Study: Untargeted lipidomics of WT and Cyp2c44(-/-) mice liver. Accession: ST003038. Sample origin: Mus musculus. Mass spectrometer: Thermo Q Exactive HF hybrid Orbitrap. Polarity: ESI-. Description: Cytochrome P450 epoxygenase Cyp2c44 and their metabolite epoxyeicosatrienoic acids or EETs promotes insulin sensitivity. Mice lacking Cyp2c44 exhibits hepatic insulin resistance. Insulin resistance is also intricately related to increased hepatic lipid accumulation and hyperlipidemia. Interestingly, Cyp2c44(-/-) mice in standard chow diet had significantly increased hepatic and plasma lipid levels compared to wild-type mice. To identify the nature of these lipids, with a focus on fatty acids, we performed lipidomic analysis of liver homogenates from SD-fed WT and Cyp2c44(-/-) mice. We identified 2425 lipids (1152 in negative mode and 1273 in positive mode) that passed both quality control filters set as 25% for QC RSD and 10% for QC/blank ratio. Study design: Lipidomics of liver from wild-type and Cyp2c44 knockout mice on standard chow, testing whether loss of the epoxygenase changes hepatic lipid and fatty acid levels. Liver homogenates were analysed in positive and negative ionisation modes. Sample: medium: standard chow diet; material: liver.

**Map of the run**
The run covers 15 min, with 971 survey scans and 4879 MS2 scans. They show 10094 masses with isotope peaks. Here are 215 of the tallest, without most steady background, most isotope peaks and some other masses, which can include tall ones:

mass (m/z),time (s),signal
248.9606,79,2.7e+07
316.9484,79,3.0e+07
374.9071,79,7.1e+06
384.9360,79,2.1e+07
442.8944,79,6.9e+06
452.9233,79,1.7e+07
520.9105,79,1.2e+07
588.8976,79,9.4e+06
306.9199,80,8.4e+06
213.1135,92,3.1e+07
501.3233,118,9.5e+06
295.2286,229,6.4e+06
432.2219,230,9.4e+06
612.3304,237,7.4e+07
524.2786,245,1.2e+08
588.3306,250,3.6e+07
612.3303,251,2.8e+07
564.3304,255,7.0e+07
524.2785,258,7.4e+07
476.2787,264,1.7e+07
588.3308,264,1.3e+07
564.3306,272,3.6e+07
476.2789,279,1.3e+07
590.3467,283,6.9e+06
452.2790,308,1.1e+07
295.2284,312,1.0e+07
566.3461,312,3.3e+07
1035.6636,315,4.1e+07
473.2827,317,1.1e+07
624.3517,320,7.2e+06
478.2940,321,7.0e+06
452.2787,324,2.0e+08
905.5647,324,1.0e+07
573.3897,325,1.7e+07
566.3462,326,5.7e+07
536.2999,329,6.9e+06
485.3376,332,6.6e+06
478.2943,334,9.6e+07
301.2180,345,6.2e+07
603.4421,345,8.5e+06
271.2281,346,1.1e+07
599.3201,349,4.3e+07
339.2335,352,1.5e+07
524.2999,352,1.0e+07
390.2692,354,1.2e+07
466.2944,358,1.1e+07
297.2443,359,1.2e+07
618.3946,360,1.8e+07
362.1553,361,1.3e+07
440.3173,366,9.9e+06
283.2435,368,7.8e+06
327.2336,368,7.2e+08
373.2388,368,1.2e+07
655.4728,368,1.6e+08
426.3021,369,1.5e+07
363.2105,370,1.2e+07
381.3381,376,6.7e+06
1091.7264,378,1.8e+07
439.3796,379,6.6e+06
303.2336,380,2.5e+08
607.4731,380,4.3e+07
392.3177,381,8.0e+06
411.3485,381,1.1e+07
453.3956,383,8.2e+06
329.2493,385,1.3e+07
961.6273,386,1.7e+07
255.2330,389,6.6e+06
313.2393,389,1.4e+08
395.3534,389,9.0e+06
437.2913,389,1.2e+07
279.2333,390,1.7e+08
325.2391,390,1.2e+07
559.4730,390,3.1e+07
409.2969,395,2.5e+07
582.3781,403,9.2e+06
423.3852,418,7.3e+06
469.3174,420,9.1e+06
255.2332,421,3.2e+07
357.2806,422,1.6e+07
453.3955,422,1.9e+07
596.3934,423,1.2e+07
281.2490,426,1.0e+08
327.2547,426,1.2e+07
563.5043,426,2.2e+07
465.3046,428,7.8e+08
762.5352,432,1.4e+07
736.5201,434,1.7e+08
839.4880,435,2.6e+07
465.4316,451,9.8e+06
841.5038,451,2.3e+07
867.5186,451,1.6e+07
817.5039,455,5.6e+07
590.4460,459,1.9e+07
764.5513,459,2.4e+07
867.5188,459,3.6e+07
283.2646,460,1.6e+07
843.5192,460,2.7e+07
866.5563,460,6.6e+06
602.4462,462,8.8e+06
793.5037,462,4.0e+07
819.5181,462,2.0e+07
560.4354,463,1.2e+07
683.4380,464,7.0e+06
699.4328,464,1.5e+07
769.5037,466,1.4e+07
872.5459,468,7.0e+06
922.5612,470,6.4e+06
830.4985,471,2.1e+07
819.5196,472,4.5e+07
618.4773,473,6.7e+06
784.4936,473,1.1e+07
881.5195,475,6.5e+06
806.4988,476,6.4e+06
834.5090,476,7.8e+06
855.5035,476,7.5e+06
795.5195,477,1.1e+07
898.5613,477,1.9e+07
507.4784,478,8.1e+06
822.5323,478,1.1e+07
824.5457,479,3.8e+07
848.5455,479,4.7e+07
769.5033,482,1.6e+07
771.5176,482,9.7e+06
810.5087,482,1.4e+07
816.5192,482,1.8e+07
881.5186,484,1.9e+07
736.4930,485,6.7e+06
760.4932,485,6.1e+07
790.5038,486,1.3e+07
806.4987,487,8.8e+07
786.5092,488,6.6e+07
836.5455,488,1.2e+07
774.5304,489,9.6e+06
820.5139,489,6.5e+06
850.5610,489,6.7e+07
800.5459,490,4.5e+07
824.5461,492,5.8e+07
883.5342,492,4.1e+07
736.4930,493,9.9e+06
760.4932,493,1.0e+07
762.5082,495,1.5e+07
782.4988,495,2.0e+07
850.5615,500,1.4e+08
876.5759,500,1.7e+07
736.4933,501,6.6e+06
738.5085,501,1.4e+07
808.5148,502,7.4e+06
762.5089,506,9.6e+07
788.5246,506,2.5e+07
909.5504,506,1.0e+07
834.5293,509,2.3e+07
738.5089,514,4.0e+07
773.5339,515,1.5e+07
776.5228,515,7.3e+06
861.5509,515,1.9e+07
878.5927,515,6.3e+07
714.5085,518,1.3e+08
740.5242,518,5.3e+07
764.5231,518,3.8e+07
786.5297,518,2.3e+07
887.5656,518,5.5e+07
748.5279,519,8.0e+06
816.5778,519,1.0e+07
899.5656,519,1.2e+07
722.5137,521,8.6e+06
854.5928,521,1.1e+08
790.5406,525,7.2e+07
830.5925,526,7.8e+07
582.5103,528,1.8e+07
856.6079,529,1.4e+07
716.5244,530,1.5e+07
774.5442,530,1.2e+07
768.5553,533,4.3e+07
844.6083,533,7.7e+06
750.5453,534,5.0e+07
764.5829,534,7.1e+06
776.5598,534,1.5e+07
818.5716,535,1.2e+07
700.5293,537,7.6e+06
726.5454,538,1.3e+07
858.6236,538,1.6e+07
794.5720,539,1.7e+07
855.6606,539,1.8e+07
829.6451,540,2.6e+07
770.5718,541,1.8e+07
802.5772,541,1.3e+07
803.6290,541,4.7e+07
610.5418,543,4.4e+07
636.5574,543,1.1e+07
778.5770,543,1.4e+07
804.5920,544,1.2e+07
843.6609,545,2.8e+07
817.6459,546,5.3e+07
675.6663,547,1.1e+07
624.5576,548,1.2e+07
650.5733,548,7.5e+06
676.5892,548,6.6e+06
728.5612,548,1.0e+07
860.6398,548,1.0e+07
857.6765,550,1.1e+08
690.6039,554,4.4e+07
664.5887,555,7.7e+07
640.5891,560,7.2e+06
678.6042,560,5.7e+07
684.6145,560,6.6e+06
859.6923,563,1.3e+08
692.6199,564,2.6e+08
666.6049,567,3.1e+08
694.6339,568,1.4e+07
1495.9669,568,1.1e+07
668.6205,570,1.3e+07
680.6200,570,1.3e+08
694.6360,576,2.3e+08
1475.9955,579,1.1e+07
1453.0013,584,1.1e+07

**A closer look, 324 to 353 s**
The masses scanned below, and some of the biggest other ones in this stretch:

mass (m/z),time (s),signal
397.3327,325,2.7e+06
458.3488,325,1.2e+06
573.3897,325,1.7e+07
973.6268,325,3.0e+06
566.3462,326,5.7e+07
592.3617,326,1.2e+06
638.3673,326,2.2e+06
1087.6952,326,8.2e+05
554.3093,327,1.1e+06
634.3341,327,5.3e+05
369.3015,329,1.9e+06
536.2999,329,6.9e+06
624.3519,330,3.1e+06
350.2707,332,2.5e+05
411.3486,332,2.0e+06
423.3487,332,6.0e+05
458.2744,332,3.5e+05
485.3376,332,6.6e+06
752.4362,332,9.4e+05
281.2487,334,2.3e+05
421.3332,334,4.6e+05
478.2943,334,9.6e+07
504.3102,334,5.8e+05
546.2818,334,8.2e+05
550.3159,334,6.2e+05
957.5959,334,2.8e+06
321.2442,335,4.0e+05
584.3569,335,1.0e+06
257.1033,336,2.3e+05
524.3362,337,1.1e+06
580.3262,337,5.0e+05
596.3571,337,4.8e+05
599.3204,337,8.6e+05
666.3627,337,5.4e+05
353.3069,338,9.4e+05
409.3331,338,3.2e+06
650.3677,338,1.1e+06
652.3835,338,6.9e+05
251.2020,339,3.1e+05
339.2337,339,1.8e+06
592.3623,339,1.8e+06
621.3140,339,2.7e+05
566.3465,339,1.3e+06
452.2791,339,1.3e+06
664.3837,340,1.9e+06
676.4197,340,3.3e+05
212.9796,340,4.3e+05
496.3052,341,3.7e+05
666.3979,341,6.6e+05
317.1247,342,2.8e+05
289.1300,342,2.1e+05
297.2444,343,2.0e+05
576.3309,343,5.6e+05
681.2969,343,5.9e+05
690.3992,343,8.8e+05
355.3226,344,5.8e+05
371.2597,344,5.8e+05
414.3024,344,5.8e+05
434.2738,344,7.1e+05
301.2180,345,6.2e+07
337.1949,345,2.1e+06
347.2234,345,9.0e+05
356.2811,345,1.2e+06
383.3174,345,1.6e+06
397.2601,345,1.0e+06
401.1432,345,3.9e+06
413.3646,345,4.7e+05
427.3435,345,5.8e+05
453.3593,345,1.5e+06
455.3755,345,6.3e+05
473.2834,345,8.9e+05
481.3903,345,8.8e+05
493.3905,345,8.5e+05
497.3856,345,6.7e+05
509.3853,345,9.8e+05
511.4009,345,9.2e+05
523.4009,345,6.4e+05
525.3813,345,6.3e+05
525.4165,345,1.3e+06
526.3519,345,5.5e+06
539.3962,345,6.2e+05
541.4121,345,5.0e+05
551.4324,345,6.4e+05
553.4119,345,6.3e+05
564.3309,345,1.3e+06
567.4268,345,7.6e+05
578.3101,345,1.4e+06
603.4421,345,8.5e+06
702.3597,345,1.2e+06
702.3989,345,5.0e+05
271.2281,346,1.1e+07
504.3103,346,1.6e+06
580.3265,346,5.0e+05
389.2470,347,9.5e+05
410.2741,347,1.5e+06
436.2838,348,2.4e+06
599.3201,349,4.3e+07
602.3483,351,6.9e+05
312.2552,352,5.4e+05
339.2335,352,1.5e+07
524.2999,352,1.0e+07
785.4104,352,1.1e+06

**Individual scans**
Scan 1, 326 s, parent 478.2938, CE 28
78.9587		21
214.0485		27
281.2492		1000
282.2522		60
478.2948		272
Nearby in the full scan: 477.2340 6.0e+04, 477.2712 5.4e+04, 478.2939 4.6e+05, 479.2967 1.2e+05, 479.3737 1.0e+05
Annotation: Level 3: LPE 18:1 | C23H46NO7P | [M-H]-.
Peak assignments:
  281.2492 C18H33O2-
  478.2948 C23H45NO7P- (precursor)

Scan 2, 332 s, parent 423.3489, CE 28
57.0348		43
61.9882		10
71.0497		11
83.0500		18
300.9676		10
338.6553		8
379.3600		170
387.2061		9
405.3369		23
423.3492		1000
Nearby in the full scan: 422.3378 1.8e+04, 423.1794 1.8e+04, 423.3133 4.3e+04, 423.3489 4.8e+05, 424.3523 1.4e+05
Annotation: Likely formula C26H48O4 ([M-H]-, ion C26H47O4-).
Peak assignments:
  57.0348 C3H5O-
  71.0497 C4H7O-
  83.0500 C5H7O-
  379.3600 C25H47O2- (CO2 lost)
  405.3369 C26H45O3- (H2O lost)
  423.3492 C26H47O4- (precursor)

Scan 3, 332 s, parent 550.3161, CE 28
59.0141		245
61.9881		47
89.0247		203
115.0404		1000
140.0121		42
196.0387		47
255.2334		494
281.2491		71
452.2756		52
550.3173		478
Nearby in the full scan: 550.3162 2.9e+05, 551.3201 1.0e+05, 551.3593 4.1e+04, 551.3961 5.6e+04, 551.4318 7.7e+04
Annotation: Tentatively the lipid PE 21:1;O (C26H50NO9P, [M-H]-).
Peak assignments:
  59.0141 C2H3O2-
  89.0247 C3H5O3-
  115.0404 C5H7O3-
  140.0121 C2H7NO4P-
  196.0387 C5H11NO5P-
  255.2334 C16H31O2-
  281.2491 C18H33O2-
  550.3173 C26H49NO9P- (precursor)

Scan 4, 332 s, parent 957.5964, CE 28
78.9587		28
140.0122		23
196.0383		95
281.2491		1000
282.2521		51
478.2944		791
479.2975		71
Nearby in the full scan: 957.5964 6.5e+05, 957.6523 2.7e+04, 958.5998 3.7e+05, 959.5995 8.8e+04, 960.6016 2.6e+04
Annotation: Comes out with scan 1, and the two masses fit one molecule, C23H46NO7P, as [M-H]- there and [2M-H]- here. The ion is then C46H91N2O14P2-.
Peak assignments:
  196.0383 C5H11NO5P-
  281.2491 C18H33O2-
  478.2944 C23H45NO7P-

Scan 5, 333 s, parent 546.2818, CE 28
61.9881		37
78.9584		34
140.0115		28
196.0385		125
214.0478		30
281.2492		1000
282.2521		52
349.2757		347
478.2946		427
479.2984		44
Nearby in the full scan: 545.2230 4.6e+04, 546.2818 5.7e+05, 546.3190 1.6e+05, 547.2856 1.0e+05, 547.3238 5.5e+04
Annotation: Appears at about the same time as scan 1, and the two masses fit one molecule, C23H46NO7P, as [M-H]- there and [M-H+HCOONa]- here. Tentatively the lipid LPE 18:1 (C23H46NO7P, [M-H+HCOONa]-). Another ion of the same compound would help confirm this.
Peak assignments:
  281.2492 C18H33O2-
  349.2757 C22H37O3-
  478.2946 C23H45NO7P- (CHNaO2 lost)

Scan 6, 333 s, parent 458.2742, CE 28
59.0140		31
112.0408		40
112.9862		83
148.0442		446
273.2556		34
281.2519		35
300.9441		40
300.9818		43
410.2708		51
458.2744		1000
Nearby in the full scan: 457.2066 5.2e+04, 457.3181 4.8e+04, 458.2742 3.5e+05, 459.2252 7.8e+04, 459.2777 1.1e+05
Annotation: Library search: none. No formula scored well. Mass differences fit CH4S to 410.2708. By mass alone: 112.0408 C5H6NO2-, 59.0140 C2H3O2-.

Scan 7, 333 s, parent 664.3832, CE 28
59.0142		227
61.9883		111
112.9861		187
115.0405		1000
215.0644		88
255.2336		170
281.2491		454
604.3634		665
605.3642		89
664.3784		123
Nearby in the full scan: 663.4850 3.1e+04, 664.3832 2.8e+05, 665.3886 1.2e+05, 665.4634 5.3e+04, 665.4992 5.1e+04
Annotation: The ion is C32H59NO11P-.
Peak assignments:
  59.0142 C2H3O2-
  115.0405 C5H7O3-
  255.2336 C16H31O2-
  281.2491 C18H33O2-
  604.3634 C30H55NO9P- (C2H4O2 lost)
  664.3784 C32H59NO11P- (precursor)

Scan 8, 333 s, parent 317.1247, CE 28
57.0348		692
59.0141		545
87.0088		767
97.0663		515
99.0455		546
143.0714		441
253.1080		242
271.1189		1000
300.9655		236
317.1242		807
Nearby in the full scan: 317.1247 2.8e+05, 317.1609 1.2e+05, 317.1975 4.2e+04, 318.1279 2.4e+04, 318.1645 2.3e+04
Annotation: The ion is C14H21O8-.
Peak assignments:
  57.0348 C3H5O-
  59.0141 C2H3O2-
  87.0088 C3H3O3-
  97.0663 C6H9O-
  99.0455 C5H7O2-
  143.0714 C7H11O3-
  253.1080 C13H17O5- (CH2O2 + H2O lost)
  271.1189 C13H19O6- (CH2O2 lost)
  317.1242 C14H21O8- (precursor)

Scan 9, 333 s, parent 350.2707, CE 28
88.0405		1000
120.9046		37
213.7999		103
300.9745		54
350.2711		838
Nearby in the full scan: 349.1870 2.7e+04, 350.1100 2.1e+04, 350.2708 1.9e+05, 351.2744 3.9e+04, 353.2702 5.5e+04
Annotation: Probably FA 18:2 amide of alanine, C21H37NO3, as [M-H]-.
Peak assignments:
  88.0405 C3H6NO2-
  350.2711 C21H36NO3- (precursor)

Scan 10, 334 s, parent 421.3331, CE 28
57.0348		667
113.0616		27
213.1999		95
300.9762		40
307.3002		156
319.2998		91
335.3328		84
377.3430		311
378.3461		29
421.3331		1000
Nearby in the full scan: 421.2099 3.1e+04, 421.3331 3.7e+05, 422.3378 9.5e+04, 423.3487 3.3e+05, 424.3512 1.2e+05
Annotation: Likely formula C26H46O4 ([M-H]-, ion C26H45O4-).
Peak assignments:
  57.0348 C3H5O-
  113.0616 C6H9O2-
  307.3002 C21H39O-
  335.3328 C23H43O- (C3H2O3 lost)
  377.3430 C25H45O2- (CO2 lost)
  421.3331 C26H45O4- (precursor)

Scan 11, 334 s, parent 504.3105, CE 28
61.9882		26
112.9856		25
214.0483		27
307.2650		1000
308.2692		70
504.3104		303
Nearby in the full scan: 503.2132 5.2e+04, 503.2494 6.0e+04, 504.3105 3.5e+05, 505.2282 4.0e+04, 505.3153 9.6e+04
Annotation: lysophosphatidylethanolamine; LPE 20:2; C25H48NO7P; [M-H]-. Double-bond position and branching are not determined.
Peak assignments:
  307.2650 C20H35O2-
  504.3104 C25H47NO7P- (precursor)

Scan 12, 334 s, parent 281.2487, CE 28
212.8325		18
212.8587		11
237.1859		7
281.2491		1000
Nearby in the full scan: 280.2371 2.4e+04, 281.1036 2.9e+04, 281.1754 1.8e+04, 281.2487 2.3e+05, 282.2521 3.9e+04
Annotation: The ion is C18H33O2-. Possibly formed in the source.

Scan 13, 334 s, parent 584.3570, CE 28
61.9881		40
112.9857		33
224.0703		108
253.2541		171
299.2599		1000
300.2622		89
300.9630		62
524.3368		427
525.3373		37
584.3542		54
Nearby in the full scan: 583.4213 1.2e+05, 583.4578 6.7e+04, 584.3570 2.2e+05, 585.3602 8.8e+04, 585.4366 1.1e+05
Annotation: Tentatively the lipid LPC 18:0;O (C26H54NO8P, [M+HCOO]-).
Peak assignments:
  224.0703 C7H15NO5P-
  253.2541 C17H33O-
  299.2599 C18H35O3-
  524.3368 C25H51NO8P- (C2H4O2 lost)
  584.3542 C27H55NO10P- (precursor)

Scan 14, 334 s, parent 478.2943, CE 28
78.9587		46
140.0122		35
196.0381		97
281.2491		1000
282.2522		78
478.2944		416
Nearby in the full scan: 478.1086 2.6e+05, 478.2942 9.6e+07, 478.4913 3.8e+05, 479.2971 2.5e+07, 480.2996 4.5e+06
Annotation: Fragments are those of a lysophosphatidylethanolamine. Mass fits LPE 18:1, C23H46NO7P, as [M-H]-.
Peak assignments:
  78.9587 O3P-
  196.0381 C5H11NO5P-
  281.2491 C18H33O2-
  478.2944 C23H45NO7P- (precursor)

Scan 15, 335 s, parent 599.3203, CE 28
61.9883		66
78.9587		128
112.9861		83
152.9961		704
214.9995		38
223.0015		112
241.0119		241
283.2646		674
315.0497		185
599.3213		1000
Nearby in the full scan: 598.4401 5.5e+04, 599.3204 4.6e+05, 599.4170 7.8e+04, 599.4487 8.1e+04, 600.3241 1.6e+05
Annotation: Level 3: LPI 18:0 | C27H53O12P | [M-H]-.
Peak assignments:
  78.9587 O3P-
  152.9961 C3H6O5P-
  223.0015 C6H8O7P-
  241.0119 C6H10O8P-
  283.2646 C18H35O2-
  315.0497 C9H16O10P-
  599.3213 C27H52O12P- (precursor)

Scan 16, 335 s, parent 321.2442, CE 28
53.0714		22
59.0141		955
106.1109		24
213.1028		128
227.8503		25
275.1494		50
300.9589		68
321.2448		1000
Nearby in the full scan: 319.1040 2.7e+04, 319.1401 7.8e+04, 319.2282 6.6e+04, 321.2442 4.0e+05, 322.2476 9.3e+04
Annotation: Likely formula C20H34O3 ([M-H]-, ion C20H33O3-). A better scan would help confirm this.
Possible structures for C20H34O3 [M-H]- (probability):
  Darutigenol, CC1(C(O)CO)C=C2CCC3C(C)(C)C(O)CCC3(C)C2CC1 (0.12)
  CC1(C)C(O)CCC2(C)C3CCC4CC3(CCC12)CC4(O)CO (0.04)
  other (0.84)
Peak assignments:
  59.0141 C2H3O2-
  321.2448 C20H33O3- (precursor)

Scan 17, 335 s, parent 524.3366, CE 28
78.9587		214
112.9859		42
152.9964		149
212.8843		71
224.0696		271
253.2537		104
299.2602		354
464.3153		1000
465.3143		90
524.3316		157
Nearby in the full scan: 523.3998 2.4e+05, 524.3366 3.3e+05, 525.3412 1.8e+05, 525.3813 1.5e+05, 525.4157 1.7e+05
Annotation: Elutes with scan 13, which has this ion among its fragments, so it may be a piece broken off in the ion source. Going by this scan only: The ion is C25H51NO8P-.
Peak assignments:
  78.9587 O3P-
  152.9964 C3H6O5P-
  224.0696 C7H15NO5P-
  253.2537 C17H33O-
  299.2602 C18H35O3-
  464.3153 C23H47NO6P- (C2H4O2 lost)
  524.3316 C25H51NO8P- (precursor)

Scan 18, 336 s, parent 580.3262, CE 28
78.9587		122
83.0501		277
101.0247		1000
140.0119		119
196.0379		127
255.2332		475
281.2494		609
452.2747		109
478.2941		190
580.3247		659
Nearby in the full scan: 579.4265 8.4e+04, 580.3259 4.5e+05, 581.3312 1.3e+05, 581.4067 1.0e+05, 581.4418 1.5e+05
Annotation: Tentatively the lipid PE 22:1;O2 (C27H52NO10P, [M-H]-).
Peak assignments:
  78.9587 O3P-
  83.0501 C5H7O-
  101.0247 C4H5O3-
  140.0119 C2H7NO4P-
  196.0379 C5H11NO5P-
  255.2332 C16H31O2-
  281.2494 C18H33O2-
  478.2941 C23H45NO7P-
  580.3247 C27H51NO10P- (precursor)

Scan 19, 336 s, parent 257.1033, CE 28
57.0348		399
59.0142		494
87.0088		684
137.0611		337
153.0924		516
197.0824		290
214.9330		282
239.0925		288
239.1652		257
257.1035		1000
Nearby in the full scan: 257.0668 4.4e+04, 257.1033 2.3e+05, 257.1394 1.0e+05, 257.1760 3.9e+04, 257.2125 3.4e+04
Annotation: The ion is C12H17O6-.
Peak assignments:
  57.0348 C3H5O-
  59.0142 C2H3O2-
  87.0088 C3H3O3-
  137.0611 C8H9O2-
  153.0924 C9H13O2-
  197.0824 C10H13O4- (C2H4O2 lost)
  239.0925 C12H15O5- (H2O lost)
  257.1035 C12H17O6- (precursor)

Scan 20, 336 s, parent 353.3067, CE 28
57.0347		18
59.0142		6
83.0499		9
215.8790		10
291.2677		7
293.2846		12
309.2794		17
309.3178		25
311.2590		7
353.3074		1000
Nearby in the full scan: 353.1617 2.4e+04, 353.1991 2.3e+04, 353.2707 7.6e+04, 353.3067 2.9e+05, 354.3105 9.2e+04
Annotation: The ion is C22H41O3-.
Peak assignments:
  57.0347 C3H5O-
  59.0142 C2H3O2-
  83.0499 C5H7O-
  293.2846 C20H37O- (C2H4O2 lost)
  309.2794 C20H37O2- (C2H4O lost)
  309.3178 C21H41O- (CO2 lost)
  311.2590 C19H35O3- (C3H6 lost)
  353.3074 C22H41O3- (precursor)

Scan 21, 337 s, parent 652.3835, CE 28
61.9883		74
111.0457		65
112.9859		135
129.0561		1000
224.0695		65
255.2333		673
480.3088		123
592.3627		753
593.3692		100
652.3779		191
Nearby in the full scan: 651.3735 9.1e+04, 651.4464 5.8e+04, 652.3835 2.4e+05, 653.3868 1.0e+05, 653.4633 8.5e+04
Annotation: Tentatively the lipid PC 22:1;O (C30H58NO9P, [M+HCOO]-).
Peak assignments:
  111.0457 C6H7O2-
  129.0561 C6H9O3-
  224.0695 C7H15NO5P-
  255.2333 C16H31O2-
  480.3088 C23H47NO7P-
  592.3627 C29H55NO9P- (C2H4O2 lost)
  652.3779 C31H59NO11P- (precursor)

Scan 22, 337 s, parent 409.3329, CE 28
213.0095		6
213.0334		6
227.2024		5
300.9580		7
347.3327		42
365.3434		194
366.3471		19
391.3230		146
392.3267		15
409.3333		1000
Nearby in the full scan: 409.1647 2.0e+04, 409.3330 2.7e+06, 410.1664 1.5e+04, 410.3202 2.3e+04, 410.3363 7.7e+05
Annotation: The ion is C25H45O4-.
Peak assignments:
  347.3327 C24H43O- (CH2O3 lost)
  365.3434 C24H45O2- (CO2 lost)
  391.3230 C25H43O3- (H2O lost)
  409.3333 C25H45O4- (precursor)

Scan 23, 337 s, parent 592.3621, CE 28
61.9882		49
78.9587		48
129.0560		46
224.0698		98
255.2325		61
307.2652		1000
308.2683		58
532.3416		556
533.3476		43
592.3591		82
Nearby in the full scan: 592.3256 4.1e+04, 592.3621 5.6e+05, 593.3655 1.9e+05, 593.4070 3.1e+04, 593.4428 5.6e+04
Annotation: Level 3: LPC 20:2 | C28H54NO7P | [M+HCOO]-. The chain is known only by its carbons and double bonds.
Peak assignments:
  78.9587 O3P-
  129.0560 C6H9O3-
  224.0698 C7H15NO5P-
  255.2325 C16H31O2-
  307.2652 C20H35O2-
  532.3416 C27H51NO7P- (C2H4O2 lost)
  592.3591 C29H55NO9P- (precursor)

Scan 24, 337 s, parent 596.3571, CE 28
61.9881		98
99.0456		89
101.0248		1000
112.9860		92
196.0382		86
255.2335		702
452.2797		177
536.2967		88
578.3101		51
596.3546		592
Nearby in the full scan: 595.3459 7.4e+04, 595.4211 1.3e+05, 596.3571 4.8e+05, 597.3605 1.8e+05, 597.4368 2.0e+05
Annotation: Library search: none. No formula scored well. By mass alone: 101.0248 C4H5O3-, 99.0456 C5H7O2-.

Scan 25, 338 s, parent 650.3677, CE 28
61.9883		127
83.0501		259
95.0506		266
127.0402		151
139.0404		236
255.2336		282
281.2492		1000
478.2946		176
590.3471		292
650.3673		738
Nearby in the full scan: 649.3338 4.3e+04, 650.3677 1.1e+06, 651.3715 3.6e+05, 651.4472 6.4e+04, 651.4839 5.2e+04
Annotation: The ion is C31H57NO11P-. Class: Glycerophospholipids.
Peak assignments:
  83.0501 C5H7O-
  95.0506 C6H7O-
  127.0402 C6H7O3-
  139.0404 C7H7O3-
  255.2336 C16H31O2-
  281.2492 C18H33O2-
  478.2946 C23H45NO7P-
  590.3471 C29H53NO9P- (C2H4O2 lost)
  650.3673 C31H57NO11P- (precursor)

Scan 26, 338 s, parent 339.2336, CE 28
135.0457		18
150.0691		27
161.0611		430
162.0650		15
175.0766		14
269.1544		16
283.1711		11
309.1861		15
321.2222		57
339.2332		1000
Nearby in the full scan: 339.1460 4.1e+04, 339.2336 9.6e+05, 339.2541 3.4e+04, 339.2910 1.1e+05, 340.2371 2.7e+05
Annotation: Likely formula C23H32O2 ([M-H]-, ion C23H31O2-).
Peak assignments:
  135.0457 C8H7O2-
  161.0611 C10H9O2-
  321.2222 C23H29O- (H2O lost)
  339.2332 C23H31O2- (precursor)

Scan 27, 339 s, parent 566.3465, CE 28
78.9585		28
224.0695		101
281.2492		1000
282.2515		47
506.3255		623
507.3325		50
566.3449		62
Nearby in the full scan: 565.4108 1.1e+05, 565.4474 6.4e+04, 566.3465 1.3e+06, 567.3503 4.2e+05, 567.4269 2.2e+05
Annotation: Lipid: LPC 18:1 (C26H52NO7P, [M+HCOO]-).
Peak assignments:
  224.0695 C7H15NO5P-
  281.2492 C18H33O2-
  506.3255 C25H49NO7P- (C2H4O2 lost)
  566.3449 C27H53NO9P- (precursor)

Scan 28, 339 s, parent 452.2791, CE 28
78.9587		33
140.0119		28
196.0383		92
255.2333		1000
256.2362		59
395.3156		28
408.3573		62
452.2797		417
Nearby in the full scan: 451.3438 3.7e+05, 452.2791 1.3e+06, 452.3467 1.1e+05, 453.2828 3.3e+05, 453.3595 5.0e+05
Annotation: LPE 16:0, C21H44NO7P, [M-H]-; lysophosphatidylethanolamine by its class-specific fragments.
Peak assignments:
  196.0383 C5H11NO5P-
  255.2333 C16H31O2-
  452.2797 C21H43NO7P- (precursor)

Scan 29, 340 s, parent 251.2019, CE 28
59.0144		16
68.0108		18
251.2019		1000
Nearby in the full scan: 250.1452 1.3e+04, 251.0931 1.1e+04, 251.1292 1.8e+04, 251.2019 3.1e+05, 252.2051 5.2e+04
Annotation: The ion is C16H27O2-. A better scan would help confirm this.

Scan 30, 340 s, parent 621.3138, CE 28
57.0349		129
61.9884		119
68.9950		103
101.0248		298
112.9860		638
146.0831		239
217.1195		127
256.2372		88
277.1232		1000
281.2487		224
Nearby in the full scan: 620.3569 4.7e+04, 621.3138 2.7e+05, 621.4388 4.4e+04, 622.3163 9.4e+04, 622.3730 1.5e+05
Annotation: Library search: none. No formula scored well. By mass alone: 146.0831 C6H12NO3-, 101.0248 C4H5O3-, 57.0349 C3H5O-.

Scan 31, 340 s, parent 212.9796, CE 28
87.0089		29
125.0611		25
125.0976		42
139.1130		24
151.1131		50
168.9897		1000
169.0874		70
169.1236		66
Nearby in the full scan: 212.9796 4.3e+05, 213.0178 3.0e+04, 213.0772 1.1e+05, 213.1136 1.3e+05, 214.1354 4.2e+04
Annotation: Likely PFBA, O=C(O)C(F)(F)C(F)(F)C(F)(F)F or a close isomer (C4HF7O2, [M-H]-).
Possible structures for C4HF7O2 [M-H]- (probability):
  PFBA, O=C(O)C(F)(F)C(F)(F)C(F)(F)F (0.49)
  other (0.51)
Peak assignments:
  168.9897 C3F7- (CO2 lost)

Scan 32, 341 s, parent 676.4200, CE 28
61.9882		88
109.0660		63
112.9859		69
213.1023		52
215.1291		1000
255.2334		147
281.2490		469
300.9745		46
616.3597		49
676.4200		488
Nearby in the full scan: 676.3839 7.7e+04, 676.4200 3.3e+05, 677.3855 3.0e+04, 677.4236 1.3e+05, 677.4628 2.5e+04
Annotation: The ion is C34H63NO10P-. Class: Glycerophospholipids.
Peak assignments:
  109.0660 C7H9O-
  215.1291 C11H19O4-
  255.2334 C16H31O2-
  281.2490 C18H33O2-
  676.4200 C34H63NO10P- (precursor)

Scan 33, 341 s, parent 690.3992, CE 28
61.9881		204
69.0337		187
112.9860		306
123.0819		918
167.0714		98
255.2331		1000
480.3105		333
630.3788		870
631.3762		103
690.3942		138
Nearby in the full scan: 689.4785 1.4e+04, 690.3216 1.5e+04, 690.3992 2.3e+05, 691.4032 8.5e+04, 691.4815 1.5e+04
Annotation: The ion is C34H61NO11P-.
Peak assignments:
  123.0819 C8H11O-
  167.0714 C9H11O3-
  255.2331 C16H31O2-
  480.3105 C23H47NO7P-
  630.3788 C32H57NO9P- (C2H4O2 lost)
  690.3942 C34H61NO11P- (precursor)

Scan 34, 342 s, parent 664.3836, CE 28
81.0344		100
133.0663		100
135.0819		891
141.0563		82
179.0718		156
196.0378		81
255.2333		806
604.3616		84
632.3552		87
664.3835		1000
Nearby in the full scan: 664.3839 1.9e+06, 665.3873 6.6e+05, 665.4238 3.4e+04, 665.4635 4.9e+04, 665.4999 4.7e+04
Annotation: Likely formula C32H60NO11P ([M-H]-, ion C32H59NO11P-). Class: Glycerophospholipids.
Peak assignments:
  81.0344 C5H5O-
  133.0663 C9H9O-
  135.0819 C9H11O-
  141.0563 C7H9O3-
  179.0718 C10H11O3-
  196.0378 C5H11NO5P-
  255.2333 C16H31O2-
  604.3616 C30H55NO9P- (C2H4O2 lost)
  664.3835 C32H59NO11P- (precursor)

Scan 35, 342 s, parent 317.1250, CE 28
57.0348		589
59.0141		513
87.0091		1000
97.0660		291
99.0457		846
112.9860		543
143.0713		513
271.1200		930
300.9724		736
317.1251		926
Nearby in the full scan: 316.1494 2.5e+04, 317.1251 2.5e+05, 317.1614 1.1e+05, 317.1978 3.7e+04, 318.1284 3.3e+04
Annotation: The ion is C14H21O8-.
Peak assignments:
  57.0348 C3H5O-
  59.0141 C2H3O2-
  87.0091 C3H3O3-
  97.0660 C6H9O-
  99.0457 C5H7O2-
  143.0713 C7H11O3-
  271.1200 C13H19O6- (CH2O2 lost)
  317.1251 C14H21O8- (precursor)

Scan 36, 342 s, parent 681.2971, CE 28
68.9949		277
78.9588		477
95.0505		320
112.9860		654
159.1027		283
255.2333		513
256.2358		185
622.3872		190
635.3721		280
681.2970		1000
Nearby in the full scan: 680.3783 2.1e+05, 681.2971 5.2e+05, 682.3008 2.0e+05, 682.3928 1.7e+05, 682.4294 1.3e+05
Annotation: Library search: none. No formula scored well. By mass alone: 159.1027 C8H15O3-, 95.0505 C6H7O-.

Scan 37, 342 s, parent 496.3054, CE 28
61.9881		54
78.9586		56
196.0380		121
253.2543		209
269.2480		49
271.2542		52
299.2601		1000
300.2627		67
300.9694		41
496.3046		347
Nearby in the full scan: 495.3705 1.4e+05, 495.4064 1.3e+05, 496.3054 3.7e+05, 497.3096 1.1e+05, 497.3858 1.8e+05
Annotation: Tentatively the lipid LPE 18:0;O (C23H48NO8P, [M-H]-).
Peak assignments:
  78.9586 O3P-
  196.0380 C5H11NO5P-
  253.2543 C17H33O-
  269.2480 C17H33O2-
  299.2601 C18H35O3-
  496.3046 C23H47NO8P- (precursor)

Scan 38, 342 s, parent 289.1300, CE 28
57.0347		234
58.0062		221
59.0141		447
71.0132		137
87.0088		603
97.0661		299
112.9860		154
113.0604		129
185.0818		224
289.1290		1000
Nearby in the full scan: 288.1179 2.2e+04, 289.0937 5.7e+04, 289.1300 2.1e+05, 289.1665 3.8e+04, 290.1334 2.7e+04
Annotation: Ion formula probably C13H21O7-.
Peak assignments:
  57.0347 C3H5O-
  59.0141 C2H3O2-
  71.0132 C3H3O2-
  87.0088 C3H3O3-
  97.0661 C6H9O-
  113.0604 C6H9O2-
  185.0818 C9H13O4-
  289.1290 C13H21O7- (precursor)

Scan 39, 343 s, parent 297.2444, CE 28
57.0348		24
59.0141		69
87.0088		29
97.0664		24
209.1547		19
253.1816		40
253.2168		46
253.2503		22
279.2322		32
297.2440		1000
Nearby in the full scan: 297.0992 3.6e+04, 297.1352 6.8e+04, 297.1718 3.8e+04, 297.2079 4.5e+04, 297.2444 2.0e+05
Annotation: The ion is C18H33O3-.
Peak assignments:
  57.0348 C3H5O-
  59.0141 C2H3O2-
  87.0088 C3H3O3-
  97.0664 C6H9O-
  209.1547 C13H21O2- (C5H12O lost)
  253.1816 C15H25O3- (C3H8 lost)
  253.2168 C16H29O2- (C2H4O lost)
  297.2440 C18H33O3- (precursor)

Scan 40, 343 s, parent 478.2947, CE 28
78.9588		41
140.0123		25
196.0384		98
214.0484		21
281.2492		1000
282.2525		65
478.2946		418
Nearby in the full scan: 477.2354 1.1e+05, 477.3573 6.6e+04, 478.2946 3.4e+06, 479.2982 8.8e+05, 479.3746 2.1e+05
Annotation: Lipid: LPE 18:1 (C23H46NO7P, [M-H]-).
Peak assignments:
  78.9588 O3P-
  196.0384 C5H11NO5P-
  281.2492 C18H33O2-
  478.2946 C23H45NO7P- (precursor)

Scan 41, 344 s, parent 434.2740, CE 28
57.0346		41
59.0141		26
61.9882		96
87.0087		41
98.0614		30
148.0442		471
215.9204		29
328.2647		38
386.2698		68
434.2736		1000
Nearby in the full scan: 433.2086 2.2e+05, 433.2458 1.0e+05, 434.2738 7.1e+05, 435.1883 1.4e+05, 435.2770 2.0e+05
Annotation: The ion is C25H40NO3S-.
Peak assignments:
  57.0346 C3H5O-
  59.0141 C2H3O2-
  87.0087 C3H3O3-
  98.0614 C5H8NO-
  148.0442 C5H10NO2S-
  328.2647 C22H34NO-
  386.2698 C24H36NO3- (CH4S lost)
  434.2736 C25H40NO3S- (precursor)

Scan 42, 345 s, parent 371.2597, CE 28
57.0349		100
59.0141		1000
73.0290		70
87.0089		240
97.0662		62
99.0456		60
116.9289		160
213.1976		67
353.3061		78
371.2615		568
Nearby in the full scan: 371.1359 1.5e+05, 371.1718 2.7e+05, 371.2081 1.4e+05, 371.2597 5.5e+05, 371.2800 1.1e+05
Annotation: Ion formula probably C24H35O3-. The spectrum may be mixed.
Peak assignments:
  57.0349 C3H5O-
  59.0141 C2H3O2-
  73.0290 C3H5O2-
  87.0089 C3H3O3-
  97.0662 C6H9O-
  99.0456 C5H7O2-
  371.2615 C24H35O3- (precursor)

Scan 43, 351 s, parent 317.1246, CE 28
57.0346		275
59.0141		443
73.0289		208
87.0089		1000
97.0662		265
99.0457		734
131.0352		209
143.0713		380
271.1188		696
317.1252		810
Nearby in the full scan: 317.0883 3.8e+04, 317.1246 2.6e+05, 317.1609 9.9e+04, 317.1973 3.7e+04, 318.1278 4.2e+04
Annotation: The ion is C14H21O8-.
Peak assignments:
  57.0346 C3H5O-
  59.0141 C2H3O2-
  73.0289 C3H5O2-
  87.0089 C3H3O3-
  97.0662 C6H9O-
  99.0457 C5H7O2-
  131.0352 C5H7O4-
  143.0713 C7H11O3-
  271.1188 C13H19O6- (CH2O2 lost)
  317.1252 C14H21O8- (precursor)

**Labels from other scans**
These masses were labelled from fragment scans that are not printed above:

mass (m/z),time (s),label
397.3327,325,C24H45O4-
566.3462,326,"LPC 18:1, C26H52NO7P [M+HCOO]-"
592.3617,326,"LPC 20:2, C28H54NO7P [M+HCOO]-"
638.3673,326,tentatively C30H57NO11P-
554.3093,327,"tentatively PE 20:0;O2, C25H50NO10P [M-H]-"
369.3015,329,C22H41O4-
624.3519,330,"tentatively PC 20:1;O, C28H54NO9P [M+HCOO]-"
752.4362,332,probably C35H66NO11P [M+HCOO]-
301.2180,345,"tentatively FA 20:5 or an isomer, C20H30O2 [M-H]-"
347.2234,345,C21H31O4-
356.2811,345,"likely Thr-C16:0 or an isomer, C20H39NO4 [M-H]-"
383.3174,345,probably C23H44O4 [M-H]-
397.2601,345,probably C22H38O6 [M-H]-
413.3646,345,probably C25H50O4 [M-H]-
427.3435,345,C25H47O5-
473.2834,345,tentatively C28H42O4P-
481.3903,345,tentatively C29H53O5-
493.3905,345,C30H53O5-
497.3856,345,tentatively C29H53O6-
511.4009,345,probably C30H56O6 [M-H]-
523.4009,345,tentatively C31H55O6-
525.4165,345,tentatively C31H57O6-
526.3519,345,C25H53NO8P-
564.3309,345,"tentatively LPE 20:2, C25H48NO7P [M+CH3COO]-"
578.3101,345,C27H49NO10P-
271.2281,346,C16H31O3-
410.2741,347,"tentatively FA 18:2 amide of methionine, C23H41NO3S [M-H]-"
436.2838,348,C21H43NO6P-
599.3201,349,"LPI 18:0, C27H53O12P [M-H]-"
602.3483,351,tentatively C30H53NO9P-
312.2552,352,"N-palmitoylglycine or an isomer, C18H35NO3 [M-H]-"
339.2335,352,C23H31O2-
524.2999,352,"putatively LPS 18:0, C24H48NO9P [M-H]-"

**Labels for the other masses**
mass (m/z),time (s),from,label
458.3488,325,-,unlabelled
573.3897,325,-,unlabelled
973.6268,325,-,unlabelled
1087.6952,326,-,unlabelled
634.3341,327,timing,probably [M+HCOO+HCOONa]- of the molecule that gives 566.3462 (LPC 18:1)
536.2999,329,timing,probably [M-H-H2O]- of the molecule that gives 554.3093 (tentatively PE 20:0;O2)
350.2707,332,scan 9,"likely FA 18:2 amide of alanine, C21H37NO3 [M-H]-"
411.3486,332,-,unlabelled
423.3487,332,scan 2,probably C26H48O4 [M-H]-
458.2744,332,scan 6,unlabelled
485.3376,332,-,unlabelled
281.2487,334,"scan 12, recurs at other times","probably C18H33O2- (perhaps background, or a peak's tail)"
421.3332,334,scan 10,probably C26H46O4 [M-H]-
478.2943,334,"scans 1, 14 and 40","LPE 18:1, C23H46NO7P [M-H]-"
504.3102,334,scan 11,"LPE 20:2, C25H48NO7P [M-H]-"
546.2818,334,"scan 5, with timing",probably [M-H+HCOONa]- of the molecule that gives 478.2943 (LPE 18:1)
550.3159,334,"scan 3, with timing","tentatively PE 21:1;O, C26H50NO9P [M-H]-, though it may just be [M+HCOO]- of the molecule that gives 504.3102 (LPE 20:2)"
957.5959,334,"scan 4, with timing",probably [2M-H]- of the molecule that gives 478.2943 (LPE 18:1)
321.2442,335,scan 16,probably C20H34O3 [M-H]-
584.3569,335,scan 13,"tentatively LPC 18:0;O, C26H54NO8P [M+HCOO]-"
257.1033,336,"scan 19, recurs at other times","C12H17O6- (perhaps background, or a peak's tail)"
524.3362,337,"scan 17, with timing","C25H51NO8P-, probably an in-source fragment of the molecule that gives 584.3569 (tentatively LPC 18:0;O)"
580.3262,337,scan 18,"tentatively PE 22:1;O2, C27H52NO10P [M-H]-"
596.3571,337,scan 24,unlabelled
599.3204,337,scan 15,"LPI 18:0, C27H53O12P [M-H]-"
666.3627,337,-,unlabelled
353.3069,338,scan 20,C22H41O3-
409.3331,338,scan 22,C25H45O4-
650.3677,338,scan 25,C31H57NO11P-
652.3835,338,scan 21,"tentatively PC 22:1;O, C30H58NO9P [M+HCOO]-"
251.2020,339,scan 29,probably C16H27O2-
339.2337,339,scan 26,probably C23H32O2 [M-H]-
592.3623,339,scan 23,"LPC 20:2, C28H54NO7P [M+HCOO]-"
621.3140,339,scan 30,unlabelled
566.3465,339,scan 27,"LPC 18:1, C26H52NO7P [M+HCOO]-"
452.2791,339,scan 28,"LPE 16:0, C21H44NO7P [M-H]-"
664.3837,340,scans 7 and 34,probably C32H60NO11P [M-H]-
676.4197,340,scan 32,C34H63NO10P-
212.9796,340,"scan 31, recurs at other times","likely PFBA or an isomer, C4HF7O2 [M-H]-, usually a lab contaminant (perhaps background, or a peak's tail)"
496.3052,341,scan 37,"tentatively LPE 18:0;O, C23H48NO8P [M-H]-"
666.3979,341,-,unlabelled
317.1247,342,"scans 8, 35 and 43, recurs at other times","C14H21O8- (perhaps background, or a peak's tail)"
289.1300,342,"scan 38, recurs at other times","tentatively C13H21O7- (perhaps background, or a peak's tail)"
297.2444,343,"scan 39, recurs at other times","C18H33O3- (perhaps background, or a peak's tail)"
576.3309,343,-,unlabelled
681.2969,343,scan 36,unlabelled
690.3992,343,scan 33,C34H61NO11P-
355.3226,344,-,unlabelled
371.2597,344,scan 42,tentatively C24H35O3- (the spectrum may be mixed)
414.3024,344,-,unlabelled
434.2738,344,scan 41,C25H40NO3S-
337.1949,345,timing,probably [M+Cl]- of the molecule that gives 301.2180 (tentatively FA 20:5 or an isomer)
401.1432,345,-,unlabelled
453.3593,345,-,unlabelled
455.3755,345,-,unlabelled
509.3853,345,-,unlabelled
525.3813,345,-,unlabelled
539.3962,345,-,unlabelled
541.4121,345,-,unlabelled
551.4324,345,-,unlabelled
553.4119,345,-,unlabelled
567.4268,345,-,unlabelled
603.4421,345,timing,probably [2M-H]- of the molecule that gives 301.2180 (tentatively FA 20:5 or an isomer)
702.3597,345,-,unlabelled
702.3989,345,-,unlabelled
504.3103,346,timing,probably [M-H]- of the molecule that gives 564.3309 (tentatively LPE 20:2)
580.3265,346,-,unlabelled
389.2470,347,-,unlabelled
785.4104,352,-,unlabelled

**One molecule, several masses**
- At 326 s, 2 masses probably come from one molecule, LPC 18:1 (C26H52NO7P): 566.3462 [M+HCOO]- and 634.3341 [M+HCOO+HCOONa]-.
- At 327 s, 2 masses probably come from one molecule, tentatively PE 20:0;O2 (C25H50NO10P): 554.3093 [M-H]- and 536.2999 [M-H-H2O]-.
- At 334 s, 3 masses probably come from one molecule, LPE 18:1 (C23H46NO7P): 478.2943 [M-H]-, 546.2818 [M-H+HCOONa]- and 957.5959 [2M-H]-.
- At 335 s, 2 masses probably come from one molecule, tentatively LPC 18:0;O (C26H54NO8P): 584.3569 [M+HCOO]- and 524.3362 fragment.
- At 345 s, 3 masses probably come from one molecule, tentatively FA 20:5 or an isomer (C20H30O2): 301.2180 [M-H]-, 337.1949 [M+Cl]- and 603.4421 [2M-H]-.
- At 345 s, 2 masses probably come from one molecule, tentatively LPE 20:2 (C25H48NO7P): 564.3309 [M+CH3COO]- and 504.3103 [M-H]-.